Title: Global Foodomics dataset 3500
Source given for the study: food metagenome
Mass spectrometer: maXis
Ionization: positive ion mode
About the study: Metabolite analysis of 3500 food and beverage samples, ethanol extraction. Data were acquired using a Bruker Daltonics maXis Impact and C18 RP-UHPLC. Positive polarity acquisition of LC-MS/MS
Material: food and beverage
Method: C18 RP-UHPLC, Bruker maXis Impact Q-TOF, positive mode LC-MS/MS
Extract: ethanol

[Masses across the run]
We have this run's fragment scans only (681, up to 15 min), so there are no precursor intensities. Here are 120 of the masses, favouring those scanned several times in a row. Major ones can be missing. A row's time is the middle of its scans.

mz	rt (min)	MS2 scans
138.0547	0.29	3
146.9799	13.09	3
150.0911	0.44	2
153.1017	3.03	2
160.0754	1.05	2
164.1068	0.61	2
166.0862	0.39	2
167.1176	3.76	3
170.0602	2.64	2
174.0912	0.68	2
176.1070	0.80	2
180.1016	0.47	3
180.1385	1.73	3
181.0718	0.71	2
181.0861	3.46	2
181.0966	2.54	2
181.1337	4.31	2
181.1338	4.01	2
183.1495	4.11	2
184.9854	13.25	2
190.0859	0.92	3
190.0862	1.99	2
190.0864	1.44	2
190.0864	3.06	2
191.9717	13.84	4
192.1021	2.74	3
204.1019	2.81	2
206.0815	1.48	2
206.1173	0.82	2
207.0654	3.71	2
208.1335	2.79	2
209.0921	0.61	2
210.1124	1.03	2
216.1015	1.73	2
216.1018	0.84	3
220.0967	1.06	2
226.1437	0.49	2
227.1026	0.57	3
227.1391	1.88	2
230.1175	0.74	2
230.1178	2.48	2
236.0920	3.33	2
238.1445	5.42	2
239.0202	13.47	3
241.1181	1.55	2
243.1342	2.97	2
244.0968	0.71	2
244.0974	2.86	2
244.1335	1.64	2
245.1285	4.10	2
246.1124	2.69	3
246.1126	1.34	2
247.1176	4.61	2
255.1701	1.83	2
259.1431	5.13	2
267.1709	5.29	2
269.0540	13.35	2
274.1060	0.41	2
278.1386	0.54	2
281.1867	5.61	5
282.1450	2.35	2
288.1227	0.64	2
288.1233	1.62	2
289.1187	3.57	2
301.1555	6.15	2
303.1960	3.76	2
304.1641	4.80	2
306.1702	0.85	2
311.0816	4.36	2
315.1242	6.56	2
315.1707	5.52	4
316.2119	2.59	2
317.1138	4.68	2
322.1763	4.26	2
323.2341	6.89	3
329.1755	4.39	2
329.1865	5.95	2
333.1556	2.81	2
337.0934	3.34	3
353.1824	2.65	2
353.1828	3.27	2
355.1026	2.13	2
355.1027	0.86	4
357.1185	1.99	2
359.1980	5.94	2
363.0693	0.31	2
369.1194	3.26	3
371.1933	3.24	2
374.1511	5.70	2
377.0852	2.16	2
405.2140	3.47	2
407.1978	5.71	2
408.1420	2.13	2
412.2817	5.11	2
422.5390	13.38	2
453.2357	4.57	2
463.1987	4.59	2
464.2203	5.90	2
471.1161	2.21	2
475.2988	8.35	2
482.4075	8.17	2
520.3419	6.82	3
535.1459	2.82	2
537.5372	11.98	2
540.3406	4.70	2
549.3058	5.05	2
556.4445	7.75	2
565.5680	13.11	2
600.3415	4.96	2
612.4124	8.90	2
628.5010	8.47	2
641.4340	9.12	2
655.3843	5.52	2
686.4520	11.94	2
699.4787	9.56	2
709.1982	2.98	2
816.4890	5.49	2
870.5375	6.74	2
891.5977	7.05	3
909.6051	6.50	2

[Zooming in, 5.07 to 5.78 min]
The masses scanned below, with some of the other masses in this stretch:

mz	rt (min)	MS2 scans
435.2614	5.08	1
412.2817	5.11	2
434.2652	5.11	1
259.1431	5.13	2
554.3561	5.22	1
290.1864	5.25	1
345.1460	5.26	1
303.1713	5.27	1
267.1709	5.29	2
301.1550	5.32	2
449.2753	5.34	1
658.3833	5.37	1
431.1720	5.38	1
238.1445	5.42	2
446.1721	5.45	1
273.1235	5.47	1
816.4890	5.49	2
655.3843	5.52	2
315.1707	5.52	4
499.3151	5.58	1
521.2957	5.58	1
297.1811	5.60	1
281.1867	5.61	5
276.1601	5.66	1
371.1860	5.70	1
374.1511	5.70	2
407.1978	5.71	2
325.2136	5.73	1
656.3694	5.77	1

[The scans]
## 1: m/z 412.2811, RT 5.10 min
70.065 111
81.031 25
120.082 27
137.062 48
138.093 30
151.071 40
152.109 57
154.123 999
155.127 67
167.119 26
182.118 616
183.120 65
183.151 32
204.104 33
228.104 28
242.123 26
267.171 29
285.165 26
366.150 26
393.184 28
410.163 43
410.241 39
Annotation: Ion formula probably C21H38N3O5+.
Possible structures for C21H37N3O5 [M+H]+ (probability):
  CC(O)C(CCC1(C(N)=O)CCCN1C(=O)OC(C)(C)C)C(=O)NCC1CCC1, p=0.10
  something else, p=0.90

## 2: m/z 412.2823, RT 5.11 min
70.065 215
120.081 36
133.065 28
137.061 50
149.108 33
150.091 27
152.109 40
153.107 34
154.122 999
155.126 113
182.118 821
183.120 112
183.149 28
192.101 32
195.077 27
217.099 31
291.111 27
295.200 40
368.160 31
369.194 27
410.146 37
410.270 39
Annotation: Ion formula probably C21H38N3O5+. A better scan would help confirm this.

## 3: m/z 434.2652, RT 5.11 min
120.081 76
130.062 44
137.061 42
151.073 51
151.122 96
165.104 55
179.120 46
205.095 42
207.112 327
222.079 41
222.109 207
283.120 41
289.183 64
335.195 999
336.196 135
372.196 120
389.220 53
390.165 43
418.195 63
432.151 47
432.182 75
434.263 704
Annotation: Ion C21H37N3NaO5+, likely [M+Na]+ of C21H37N3O5; structure open.

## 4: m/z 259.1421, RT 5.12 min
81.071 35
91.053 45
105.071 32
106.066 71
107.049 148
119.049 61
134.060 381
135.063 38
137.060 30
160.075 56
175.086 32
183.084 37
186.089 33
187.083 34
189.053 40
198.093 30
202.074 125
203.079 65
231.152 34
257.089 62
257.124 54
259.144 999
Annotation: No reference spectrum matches. No formula scored well. Mass differences fit C4H8 to 203.079. Fragments with one fitting formula: 107.049 C7H7O+, 106.066 C7H8N+, 91.053 C7H7+.

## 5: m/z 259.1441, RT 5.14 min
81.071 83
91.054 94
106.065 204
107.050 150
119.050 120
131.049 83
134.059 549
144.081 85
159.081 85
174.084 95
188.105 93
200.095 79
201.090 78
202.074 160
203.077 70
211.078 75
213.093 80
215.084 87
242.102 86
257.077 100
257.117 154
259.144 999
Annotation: Ion formula probably C15H19N2O2+.

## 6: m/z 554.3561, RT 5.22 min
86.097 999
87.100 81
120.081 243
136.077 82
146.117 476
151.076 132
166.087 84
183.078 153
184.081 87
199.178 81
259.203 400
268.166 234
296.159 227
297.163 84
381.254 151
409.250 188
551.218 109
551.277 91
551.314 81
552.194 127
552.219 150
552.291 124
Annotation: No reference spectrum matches. No formula scored well. Fragments with one fitting formula: 166.087 C9H12NO2+, 136.077 C8H10NO+, 120.081 C8H10N+, 86.097 C5H12N+. Commonly read as 120.081 (phenylalanine immonium), 86.097 (leucine or isoleucine immonium), though other structures fit.

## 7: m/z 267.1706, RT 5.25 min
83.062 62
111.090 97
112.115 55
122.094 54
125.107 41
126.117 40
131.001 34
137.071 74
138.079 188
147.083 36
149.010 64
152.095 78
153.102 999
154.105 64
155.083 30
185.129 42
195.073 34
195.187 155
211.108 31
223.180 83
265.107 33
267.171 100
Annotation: Ion C14H23N2O3+, likely [M+H]+ of C14H22N2O3; structure open. A better scan would help confirm this.

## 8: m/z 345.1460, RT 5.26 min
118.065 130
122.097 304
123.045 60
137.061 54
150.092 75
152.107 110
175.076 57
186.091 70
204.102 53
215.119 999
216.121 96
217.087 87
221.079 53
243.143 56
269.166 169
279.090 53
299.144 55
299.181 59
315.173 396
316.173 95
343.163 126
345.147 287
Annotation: Ion formula probably C18H21N2O5+. This spectrum alone may not be enough to confirm it.

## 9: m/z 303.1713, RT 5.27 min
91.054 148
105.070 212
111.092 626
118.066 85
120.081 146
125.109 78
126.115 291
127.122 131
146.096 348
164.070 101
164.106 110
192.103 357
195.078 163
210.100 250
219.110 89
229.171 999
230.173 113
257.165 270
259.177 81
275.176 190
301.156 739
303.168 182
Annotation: Ion C17H23N2O3+, likely [M+H]+ of C17H22N2O3; structure open.

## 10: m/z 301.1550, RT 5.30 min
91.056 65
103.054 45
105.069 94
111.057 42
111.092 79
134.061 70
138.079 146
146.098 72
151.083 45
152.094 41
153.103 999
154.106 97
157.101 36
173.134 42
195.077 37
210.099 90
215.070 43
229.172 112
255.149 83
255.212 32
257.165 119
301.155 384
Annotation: Ion C17H21N2O3+, likely [M+H]+ of C17H20N2O3; structure open.

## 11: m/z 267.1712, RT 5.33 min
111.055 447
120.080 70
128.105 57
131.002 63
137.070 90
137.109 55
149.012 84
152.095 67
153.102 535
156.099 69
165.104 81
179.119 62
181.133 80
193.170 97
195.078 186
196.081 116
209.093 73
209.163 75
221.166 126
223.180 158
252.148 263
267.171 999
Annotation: Ion C14H23N2O3+, likely [M+H]+ of C14H22N2O3; structure open.

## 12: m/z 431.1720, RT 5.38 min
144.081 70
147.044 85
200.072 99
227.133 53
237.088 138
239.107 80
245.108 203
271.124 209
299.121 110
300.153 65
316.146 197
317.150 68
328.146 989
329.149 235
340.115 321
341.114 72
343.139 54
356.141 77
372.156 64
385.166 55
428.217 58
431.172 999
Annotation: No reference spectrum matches. No formula scored well. Fragments with one fitting formula: 144.081 C10H10N+.

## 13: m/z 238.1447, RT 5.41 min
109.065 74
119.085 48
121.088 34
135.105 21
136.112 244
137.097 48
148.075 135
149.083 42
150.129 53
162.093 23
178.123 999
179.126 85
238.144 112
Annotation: Ion C13H20NO3+, likely [M+H]+ of C13H19NO3; structure open.

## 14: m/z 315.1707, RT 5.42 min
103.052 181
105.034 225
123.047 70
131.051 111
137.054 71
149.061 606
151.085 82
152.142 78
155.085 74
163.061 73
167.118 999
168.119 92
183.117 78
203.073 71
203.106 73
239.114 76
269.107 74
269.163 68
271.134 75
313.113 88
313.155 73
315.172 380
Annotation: Ion C18H23N2O3+, likely [M+H]+ of C18H22N2O3; structure open.

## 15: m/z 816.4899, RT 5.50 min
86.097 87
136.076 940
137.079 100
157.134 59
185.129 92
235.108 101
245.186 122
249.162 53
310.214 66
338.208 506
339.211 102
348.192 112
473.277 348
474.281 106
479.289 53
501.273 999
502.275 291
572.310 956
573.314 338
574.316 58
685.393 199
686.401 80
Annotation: Ion C41H66N7O10+, likely [M+H]+ of C41H65N7O10; structure open.

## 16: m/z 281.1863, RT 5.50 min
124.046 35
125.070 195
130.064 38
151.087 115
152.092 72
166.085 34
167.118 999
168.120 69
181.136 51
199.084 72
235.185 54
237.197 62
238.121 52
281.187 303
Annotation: Ion formula probably C15H25N2O3+. A better scan would help confirm this.

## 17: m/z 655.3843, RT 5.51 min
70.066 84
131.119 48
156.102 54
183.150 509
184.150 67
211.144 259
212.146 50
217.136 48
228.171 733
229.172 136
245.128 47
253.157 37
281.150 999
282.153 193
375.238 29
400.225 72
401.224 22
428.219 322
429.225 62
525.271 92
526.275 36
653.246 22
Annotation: Ion C34H51N6O7+, likely [M+H]+ of C34H50N6O7; structure open.

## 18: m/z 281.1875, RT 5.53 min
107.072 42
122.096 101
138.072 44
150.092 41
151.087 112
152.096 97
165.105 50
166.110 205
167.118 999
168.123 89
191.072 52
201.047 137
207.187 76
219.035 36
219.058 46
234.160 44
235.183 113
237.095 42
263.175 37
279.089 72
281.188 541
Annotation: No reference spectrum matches. Candidate ion formulas, none certain: C13H30O4P+, score 0.48; C15H25N2O3+, score 0.48. Fragments with one fitting formula: 167.118 C9H15N2O+.

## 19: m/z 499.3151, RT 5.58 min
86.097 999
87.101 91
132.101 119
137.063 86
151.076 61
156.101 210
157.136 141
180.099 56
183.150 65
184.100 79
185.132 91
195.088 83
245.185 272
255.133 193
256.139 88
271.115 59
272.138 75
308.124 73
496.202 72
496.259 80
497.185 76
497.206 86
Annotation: Ion formula probably C24H43N4O7+. Another ion of the same compound would help confirm this.

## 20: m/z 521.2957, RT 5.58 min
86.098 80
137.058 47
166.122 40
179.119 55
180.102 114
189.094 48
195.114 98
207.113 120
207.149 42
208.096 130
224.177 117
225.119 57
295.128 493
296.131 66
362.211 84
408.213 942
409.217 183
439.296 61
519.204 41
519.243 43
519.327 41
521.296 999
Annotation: Ion C24H42N4NaO7+, likely [M+Na]+ of C24H42N4O7; structure open. Likely class: Carboxylic acids and derivatives. A better scan would help confirm this.

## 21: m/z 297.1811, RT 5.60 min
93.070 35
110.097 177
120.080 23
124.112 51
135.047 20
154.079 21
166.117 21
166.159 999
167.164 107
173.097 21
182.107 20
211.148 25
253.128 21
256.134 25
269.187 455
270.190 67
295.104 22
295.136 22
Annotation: Ion formula probably C18H26NaO2+. Possibly formed in the source. Much of the strong signal is not assigned to this ion.

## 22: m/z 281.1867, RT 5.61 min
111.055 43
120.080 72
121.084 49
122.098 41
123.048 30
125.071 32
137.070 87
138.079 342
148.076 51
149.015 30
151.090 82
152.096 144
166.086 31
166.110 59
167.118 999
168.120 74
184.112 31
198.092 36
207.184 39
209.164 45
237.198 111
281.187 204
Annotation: Ion C15H25N2O3+, likely [M+H]+ of C15H24N2O3; structure open.

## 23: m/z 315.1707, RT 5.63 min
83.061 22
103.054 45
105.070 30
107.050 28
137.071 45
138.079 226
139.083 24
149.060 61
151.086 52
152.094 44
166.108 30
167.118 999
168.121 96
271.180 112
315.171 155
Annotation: Ion formula probably C18H23N2O3+.

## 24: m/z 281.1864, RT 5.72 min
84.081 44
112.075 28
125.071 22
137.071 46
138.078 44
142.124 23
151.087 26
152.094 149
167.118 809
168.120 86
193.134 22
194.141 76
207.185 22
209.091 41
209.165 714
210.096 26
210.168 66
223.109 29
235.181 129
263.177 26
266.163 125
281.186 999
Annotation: Ion C15H25N2O3+, likely [M+H]+ of C15H24N2O3; structure open.

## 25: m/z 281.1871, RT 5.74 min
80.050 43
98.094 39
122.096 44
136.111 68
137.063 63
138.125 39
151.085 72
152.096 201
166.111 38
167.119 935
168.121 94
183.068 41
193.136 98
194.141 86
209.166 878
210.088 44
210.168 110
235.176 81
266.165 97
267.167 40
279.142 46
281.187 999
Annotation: Ion C15H25N2O3+, likely [M+H]+ of C15H24N2O3; structure open. A better scan would help confirm this.

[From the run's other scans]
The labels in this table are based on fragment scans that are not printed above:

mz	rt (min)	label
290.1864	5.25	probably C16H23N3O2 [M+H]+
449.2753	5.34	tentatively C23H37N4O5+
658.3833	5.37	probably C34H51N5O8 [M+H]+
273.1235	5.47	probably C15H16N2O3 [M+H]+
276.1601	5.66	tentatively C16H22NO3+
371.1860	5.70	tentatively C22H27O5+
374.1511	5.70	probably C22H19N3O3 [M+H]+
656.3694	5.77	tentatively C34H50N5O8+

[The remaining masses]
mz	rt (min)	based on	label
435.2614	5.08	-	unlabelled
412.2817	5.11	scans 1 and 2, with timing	probably [M+H]+ of the molecule that gives 434.2652 (C21H37N3O5)
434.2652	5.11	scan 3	probably C21H37N3O5 [M+Na]+
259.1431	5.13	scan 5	tentatively C15H19N2O2+
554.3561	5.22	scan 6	unlabelled
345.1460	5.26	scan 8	tentatively C18H21N2O5+
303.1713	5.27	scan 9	probably C17H22N2O3 [M+H]+
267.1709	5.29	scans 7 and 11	probably C14H22N2O3 [M+H]+
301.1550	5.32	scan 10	probably C17H20N2O3 [M+H]+
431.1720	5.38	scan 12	unlabelled
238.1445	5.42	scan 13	probably C13H19NO3 [M+H]+
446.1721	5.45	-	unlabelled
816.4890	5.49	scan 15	probably C41H65N7O10 [M+H]+
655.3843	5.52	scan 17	probably C34H50N6O7 [M+H]+
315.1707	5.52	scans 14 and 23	probably C18H22N2O3 [M+H]+
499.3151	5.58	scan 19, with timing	probably [M+H]+ of the molecule that gives 521.2957 (C24H42N4O7)
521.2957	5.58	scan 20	probably C24H42N4O7 [M+Na]+
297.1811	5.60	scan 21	tentatively C18H26NaO2+ (the spectrum may be mixed)
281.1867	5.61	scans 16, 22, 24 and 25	probably C15H24N2O3 [M+H]+
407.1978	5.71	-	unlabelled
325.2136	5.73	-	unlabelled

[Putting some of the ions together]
- At 5.11 min, 2 masses probably come from one molecule, C21H37N3O5: 434.2652 [M+Na]+ and 412.2817 [M+H]+.
- At 5.58 min, 2 masses probably come from one molecule, C24H42N4O7: 521.2957 [M+Na]+ and 499.3151 [M+H]+.